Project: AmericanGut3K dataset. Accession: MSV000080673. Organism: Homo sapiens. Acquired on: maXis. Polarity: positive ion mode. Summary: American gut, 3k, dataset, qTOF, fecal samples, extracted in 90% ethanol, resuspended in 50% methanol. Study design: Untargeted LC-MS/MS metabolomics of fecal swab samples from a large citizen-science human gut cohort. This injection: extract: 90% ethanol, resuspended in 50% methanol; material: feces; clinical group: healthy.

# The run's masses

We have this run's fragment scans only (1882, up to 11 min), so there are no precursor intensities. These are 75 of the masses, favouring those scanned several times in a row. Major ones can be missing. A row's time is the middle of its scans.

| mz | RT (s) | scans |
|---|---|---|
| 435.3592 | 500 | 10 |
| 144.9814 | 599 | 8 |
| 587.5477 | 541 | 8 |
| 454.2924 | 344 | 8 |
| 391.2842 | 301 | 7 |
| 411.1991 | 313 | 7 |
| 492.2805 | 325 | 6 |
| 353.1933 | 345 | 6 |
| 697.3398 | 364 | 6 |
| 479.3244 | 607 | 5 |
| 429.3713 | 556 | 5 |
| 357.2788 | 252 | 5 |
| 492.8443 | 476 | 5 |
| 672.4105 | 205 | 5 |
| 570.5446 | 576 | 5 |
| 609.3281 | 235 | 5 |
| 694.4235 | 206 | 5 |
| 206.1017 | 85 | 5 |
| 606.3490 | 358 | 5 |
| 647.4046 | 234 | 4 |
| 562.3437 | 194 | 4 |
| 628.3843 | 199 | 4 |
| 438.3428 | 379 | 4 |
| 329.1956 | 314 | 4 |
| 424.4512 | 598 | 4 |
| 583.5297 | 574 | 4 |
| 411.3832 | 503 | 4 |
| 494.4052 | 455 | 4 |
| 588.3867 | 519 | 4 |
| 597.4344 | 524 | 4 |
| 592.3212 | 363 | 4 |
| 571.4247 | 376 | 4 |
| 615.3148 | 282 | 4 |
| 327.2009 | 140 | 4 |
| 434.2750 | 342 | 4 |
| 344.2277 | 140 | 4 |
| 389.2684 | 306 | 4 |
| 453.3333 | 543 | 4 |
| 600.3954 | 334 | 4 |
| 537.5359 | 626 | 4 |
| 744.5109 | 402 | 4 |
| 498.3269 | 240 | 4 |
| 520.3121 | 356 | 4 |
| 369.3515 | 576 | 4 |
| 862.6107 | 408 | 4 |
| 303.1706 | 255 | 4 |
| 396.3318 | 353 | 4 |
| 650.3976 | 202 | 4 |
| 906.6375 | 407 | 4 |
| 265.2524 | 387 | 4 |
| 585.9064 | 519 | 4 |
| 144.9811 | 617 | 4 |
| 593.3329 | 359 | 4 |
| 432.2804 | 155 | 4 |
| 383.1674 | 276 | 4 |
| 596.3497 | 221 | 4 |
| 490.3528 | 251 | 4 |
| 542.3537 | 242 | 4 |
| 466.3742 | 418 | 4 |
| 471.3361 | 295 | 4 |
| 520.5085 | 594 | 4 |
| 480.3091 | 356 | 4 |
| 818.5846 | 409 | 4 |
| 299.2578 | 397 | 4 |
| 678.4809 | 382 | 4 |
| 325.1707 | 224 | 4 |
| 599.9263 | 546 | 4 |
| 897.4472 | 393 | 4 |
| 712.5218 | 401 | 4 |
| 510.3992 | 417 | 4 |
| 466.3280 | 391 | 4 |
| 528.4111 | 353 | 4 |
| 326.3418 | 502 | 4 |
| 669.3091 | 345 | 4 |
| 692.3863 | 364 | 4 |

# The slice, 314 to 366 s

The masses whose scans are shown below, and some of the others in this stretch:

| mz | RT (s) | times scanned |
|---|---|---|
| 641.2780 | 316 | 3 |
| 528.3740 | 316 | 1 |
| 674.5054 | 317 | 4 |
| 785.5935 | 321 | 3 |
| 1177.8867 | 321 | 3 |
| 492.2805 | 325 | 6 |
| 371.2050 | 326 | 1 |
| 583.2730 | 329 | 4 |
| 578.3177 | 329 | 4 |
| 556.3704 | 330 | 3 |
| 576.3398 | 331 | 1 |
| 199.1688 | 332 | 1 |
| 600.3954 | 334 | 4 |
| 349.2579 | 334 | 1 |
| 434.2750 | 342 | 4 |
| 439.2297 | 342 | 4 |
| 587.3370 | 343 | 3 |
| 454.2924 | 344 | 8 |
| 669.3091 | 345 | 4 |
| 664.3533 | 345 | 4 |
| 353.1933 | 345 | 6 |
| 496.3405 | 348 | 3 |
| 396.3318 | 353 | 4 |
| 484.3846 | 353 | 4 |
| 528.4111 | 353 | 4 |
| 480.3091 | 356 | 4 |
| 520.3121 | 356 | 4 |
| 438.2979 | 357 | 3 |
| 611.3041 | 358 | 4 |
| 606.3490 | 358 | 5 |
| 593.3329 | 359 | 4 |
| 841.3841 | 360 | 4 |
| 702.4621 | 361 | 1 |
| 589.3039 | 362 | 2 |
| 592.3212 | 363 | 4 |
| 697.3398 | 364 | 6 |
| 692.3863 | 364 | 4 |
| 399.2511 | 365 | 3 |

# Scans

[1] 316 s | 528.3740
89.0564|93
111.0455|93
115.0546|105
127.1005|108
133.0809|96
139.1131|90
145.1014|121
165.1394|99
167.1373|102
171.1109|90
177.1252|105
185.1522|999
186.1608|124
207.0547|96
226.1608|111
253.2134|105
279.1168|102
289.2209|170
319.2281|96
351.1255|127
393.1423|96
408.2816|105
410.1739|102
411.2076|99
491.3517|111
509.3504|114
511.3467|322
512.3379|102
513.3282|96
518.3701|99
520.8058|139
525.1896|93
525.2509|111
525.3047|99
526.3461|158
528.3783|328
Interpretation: Neutral losses: NH3 to 511.3467. Fragments with one fitting formula: 145.1014 C11H13+, 115.0546 C9H7+. No confident formula. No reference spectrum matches.

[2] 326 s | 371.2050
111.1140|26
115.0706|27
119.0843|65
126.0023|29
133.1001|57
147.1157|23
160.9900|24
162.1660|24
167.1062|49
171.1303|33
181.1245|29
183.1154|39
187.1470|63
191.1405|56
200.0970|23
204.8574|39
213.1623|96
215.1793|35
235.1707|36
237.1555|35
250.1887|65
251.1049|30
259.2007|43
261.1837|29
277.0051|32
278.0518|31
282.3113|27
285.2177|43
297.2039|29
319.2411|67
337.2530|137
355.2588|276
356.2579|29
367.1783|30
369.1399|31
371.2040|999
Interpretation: Neutral losses: C2H2O3 to 297.2039, C6H12O6 to 191.1405. Fragments with one fitting formula: 147.1157 C11H15+, 133.1001 C10H13+. No confident formula. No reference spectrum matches.

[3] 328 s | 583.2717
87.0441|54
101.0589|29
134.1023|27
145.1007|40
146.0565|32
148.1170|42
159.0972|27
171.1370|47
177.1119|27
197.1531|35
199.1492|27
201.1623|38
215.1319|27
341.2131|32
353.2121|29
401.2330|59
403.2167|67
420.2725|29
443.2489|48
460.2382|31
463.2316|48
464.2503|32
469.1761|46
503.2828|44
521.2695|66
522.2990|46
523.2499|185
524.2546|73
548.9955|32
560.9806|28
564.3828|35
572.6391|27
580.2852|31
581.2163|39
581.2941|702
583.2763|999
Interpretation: Neutral losses: C2H4O2 to 523.2499. Fragments with one fitting formula: 145.1007 C11H13+, 87.0441 C4H7O2+. No confident formula. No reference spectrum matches.

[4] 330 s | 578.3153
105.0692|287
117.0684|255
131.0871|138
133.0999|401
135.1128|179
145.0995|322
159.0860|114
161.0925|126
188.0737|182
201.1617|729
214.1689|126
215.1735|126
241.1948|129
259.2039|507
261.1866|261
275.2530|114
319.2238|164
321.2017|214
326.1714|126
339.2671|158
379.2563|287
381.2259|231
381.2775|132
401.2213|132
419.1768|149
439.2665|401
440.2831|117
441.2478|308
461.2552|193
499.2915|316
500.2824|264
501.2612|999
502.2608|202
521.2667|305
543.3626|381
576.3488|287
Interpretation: Ion formula probably C27H48NO12+. This scan alone may not settle the call.

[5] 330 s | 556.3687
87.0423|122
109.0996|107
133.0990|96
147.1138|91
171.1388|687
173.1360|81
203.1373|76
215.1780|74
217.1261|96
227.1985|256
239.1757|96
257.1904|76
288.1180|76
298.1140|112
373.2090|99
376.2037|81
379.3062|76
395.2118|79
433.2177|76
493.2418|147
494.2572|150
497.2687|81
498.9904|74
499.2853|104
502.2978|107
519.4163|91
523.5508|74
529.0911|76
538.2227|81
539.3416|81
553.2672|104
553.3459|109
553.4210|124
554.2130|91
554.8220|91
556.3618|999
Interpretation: Neutral losses: NH3 to 539.3416. No confident formula. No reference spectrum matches.

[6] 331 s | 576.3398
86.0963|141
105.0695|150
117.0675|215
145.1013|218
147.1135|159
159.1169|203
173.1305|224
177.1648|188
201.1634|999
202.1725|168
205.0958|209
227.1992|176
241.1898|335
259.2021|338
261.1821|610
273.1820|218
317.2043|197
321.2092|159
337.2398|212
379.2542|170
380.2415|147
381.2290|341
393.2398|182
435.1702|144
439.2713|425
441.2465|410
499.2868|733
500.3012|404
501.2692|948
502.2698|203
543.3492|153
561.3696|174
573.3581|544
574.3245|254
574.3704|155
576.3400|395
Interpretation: Fragments with one fitting formula: 159.1169 C12H15+, 145.1013 C11H13+, 105.0695 C8H9+, 86.0963 C5H12N+. No confident formula. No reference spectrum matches.

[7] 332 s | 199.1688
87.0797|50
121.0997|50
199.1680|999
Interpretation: Composition C12H23O2+; not identified further. This scan alone may not settle the call.
Chance of each structure for C12H22O2 [M+H]+:
- CC(C)OC1CCC2CCCC21CO: 0.07
- 5-(6-methylheptan-2-yl)oxolan-2-one, CC(C)CCCC(C)C1CCC(=O)O1: 0.03
- 6-(dimethoxymethyl)-1,5,5-trimethylcyclohexene, COC(OC)C1C(C)=CCCC1(C)C: 0.03
- other: 0.87
Peak formulas, by exact mass:
- 87.0797 C5H11O+
- 199.1680 C12H23O2+ (precursor)

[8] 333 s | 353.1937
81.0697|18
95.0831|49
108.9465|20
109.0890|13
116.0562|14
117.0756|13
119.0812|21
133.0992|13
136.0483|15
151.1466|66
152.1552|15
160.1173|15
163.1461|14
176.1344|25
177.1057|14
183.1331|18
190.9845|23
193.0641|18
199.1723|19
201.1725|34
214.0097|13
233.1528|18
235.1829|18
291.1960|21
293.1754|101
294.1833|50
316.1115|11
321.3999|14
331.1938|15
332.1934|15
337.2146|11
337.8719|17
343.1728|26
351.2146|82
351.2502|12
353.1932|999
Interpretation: Ion formula probably C17H30NaO6+.

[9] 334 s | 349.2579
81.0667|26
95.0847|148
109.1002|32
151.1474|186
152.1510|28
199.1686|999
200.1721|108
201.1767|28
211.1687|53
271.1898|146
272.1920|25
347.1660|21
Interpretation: [M+H]+ of C18H36O6, probably 2-[2-[2-(2-hydroxyethoxy)ethoxy]ethoxy]ethyl decanoate, CCCCCCCCCC(=O)OCCOCCOCCOCCO.
Chance of each structure for C18H36O6 [M+H]+:
- 2-[2-[2-(2-hydroxyethoxy)ethoxy]ethoxy]ethyl decanoate, CCCCCCCCCC(=O)OCCOCCOCCOCCO: 0.71
- other: 0.29
Peak formulas, by exact mass:
- 95.0847 C7H11+
- 151.1474 C11H19+
- 199.1686 C12H23O2+ (*CCOC(=O)CCCCCCCCC)
- 271.1898 C15H27O4+

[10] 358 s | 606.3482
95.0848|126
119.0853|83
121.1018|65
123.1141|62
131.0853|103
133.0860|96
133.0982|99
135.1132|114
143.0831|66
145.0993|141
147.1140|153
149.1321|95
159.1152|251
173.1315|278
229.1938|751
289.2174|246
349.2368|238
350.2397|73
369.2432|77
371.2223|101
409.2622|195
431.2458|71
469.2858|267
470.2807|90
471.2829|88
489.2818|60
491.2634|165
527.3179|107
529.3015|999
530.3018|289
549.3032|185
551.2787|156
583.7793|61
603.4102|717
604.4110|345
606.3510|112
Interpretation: Composition C29H52NO12+; not identified further. This scan alone may not settle the call.
Peak formulas, by exact mass:
- 95.0848 C7H11+
- 119.0853 C9H11+
- 121.1018 C9H13+
- 131.0853 C10H11+
- 133.0860 C6H13O3+
- 149.1321 C11H17+
- 173.1315 C13H17+
- 229.1938 C17H25+
- 289.2174 C19H29O2+
- 349.2368 C21H33O4+
- 409.2622 C26H35NO3+•
- 431.2458 C18H39O11+
- 489.2818 C28H41O7+
- 491.2634 C27H39O8+
- 527.3179 C28H47O9+ (loss of CH5NO3)
- 529.3015 C27H45O10+ (loss of C2H7NO2)
- 606.3510 C29H52NO12+ (precursor)

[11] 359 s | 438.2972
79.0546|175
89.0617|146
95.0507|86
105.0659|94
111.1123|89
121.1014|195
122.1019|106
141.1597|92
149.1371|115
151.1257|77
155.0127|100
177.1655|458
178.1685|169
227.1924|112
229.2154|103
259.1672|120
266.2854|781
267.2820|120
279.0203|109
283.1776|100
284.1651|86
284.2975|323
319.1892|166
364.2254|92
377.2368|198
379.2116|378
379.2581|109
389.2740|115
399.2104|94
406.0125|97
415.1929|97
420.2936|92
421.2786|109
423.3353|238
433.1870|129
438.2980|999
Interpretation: Composition C21H45NO6P+; not identified further. This scan alone may not settle the call.

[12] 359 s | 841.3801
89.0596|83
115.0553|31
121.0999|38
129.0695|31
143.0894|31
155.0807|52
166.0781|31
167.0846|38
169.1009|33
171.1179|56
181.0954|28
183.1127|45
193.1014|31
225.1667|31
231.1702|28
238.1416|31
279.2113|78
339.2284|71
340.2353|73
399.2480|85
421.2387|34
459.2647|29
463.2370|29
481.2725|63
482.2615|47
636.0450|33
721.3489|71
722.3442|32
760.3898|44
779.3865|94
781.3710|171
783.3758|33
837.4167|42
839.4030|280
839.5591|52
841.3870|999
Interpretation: Ion formula probably C41H54N8NaO10+. This scan alone may not settle the call.
Peak formulas, by exact mass:
- 121.0999 C9H13+
- 129.0695 C10H9+
- 155.0807 C7H11N2O2+
- 166.0781 C13H10+•
- 167.0846 C13H11+
- 169.1009 C13H13+
- 183.1127 C9H15N2O2+
- 193.1014 C15H13+
- 279.2113 C21H27+
- 721.3489 C35H50N6NaO9+
- 779.3865 C40H52N8NaO7+ (loss of CH2O3)
- 781.3710 C40H52N7NaO8+•
- 841.3870 C41H54N8NaO10+ (precursor)

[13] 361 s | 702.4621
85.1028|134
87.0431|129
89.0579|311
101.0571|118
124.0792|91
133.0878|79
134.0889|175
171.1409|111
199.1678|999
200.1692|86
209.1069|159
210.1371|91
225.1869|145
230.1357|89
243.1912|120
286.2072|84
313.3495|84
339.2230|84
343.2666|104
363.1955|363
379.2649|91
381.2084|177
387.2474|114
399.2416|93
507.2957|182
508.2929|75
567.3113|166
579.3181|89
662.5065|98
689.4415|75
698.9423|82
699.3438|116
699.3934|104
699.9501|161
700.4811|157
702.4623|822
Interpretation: Ion formula probably C33H68NO14+. This scan alone may not settle the call.

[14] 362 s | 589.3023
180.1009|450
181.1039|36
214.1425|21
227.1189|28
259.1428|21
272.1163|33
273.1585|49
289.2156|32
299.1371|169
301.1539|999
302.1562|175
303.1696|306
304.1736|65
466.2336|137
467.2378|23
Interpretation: C33H41N4O6+; most likely C33H40N4O6 as [M+H]+. No structure assigned.
Peak formulas, by exact mass:
- 180.1009 C10H14NO2+
- 273.1585 C16H21N2O2+
- 299.1371 C17H19N2O3+
- 301.1539 C17H21N2O3+
- 303.1696 C17H23N2O3+
- 466.2336 C26H32N3O5+

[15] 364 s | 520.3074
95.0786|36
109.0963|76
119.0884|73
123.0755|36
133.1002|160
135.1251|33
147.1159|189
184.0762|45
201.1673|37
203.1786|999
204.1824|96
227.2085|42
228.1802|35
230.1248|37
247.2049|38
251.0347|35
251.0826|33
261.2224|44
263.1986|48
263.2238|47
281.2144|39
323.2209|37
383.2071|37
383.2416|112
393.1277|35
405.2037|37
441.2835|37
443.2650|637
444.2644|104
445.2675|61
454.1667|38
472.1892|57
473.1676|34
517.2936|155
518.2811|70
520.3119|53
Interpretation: Fragments with one fitting formula: 147.1159 C11H15+, 133.1002 C10H13+. No confident formula. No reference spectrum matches.

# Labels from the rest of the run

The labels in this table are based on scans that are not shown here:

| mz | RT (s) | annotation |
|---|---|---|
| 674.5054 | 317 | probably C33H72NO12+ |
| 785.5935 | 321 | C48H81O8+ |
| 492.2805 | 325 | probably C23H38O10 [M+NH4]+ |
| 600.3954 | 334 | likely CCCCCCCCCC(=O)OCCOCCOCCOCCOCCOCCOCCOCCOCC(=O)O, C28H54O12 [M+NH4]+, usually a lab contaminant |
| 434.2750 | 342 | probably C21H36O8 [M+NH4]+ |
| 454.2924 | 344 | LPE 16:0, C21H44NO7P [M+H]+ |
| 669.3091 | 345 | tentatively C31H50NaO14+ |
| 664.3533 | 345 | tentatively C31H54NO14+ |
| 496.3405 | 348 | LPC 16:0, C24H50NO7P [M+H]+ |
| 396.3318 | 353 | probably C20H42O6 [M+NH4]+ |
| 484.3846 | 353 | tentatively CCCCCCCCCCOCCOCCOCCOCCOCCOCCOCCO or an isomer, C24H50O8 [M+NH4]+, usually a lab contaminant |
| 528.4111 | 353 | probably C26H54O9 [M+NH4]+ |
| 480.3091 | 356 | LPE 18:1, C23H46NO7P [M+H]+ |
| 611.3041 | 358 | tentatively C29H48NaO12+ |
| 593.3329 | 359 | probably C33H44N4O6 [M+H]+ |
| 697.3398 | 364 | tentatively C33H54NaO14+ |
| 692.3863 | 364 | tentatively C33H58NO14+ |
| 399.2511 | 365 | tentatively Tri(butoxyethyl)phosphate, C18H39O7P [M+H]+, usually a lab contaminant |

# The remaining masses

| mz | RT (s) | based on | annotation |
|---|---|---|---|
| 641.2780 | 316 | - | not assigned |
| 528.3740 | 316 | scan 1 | not assigned |
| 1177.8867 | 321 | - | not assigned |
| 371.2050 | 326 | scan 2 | not assigned |
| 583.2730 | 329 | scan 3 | not assigned |
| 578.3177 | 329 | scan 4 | tentatively C27H48NO12+ |
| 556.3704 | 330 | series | likely an ethoxylated polymer, in a series with steps of C2H4O |
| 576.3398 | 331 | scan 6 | not assigned |
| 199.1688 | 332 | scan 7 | probably C12H23O2+ |
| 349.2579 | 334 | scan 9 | likely 2-[2-[2-(2-hydroxyethoxy)ethoxy]ethoxy]ethyl decanoate, C18H36O6 [M+H]+, usually a lab contaminant |
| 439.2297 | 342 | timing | probably [M+Na]+ of the molecule that gives 434.2750 (C21H36O8) |
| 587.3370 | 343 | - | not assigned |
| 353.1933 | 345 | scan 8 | tentatively C17H30NaO6+ |
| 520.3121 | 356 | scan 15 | not assigned |
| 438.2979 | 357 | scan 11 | probably C21H45NO6P+ |
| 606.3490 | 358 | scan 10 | probably C29H52NO12+ |
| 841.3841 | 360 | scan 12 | tentatively C41H54N8NaO10+ |
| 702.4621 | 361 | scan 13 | tentatively C33H68NO14+ |
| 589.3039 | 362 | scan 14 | probably C33H40N4O6 [M+H]+ |
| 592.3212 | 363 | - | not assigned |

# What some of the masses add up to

- At 342 s, 2 masses probably come from one molecule, C21H36O8: 434.2750 [M+NH4]+ and 439.2297 [M+Na]+.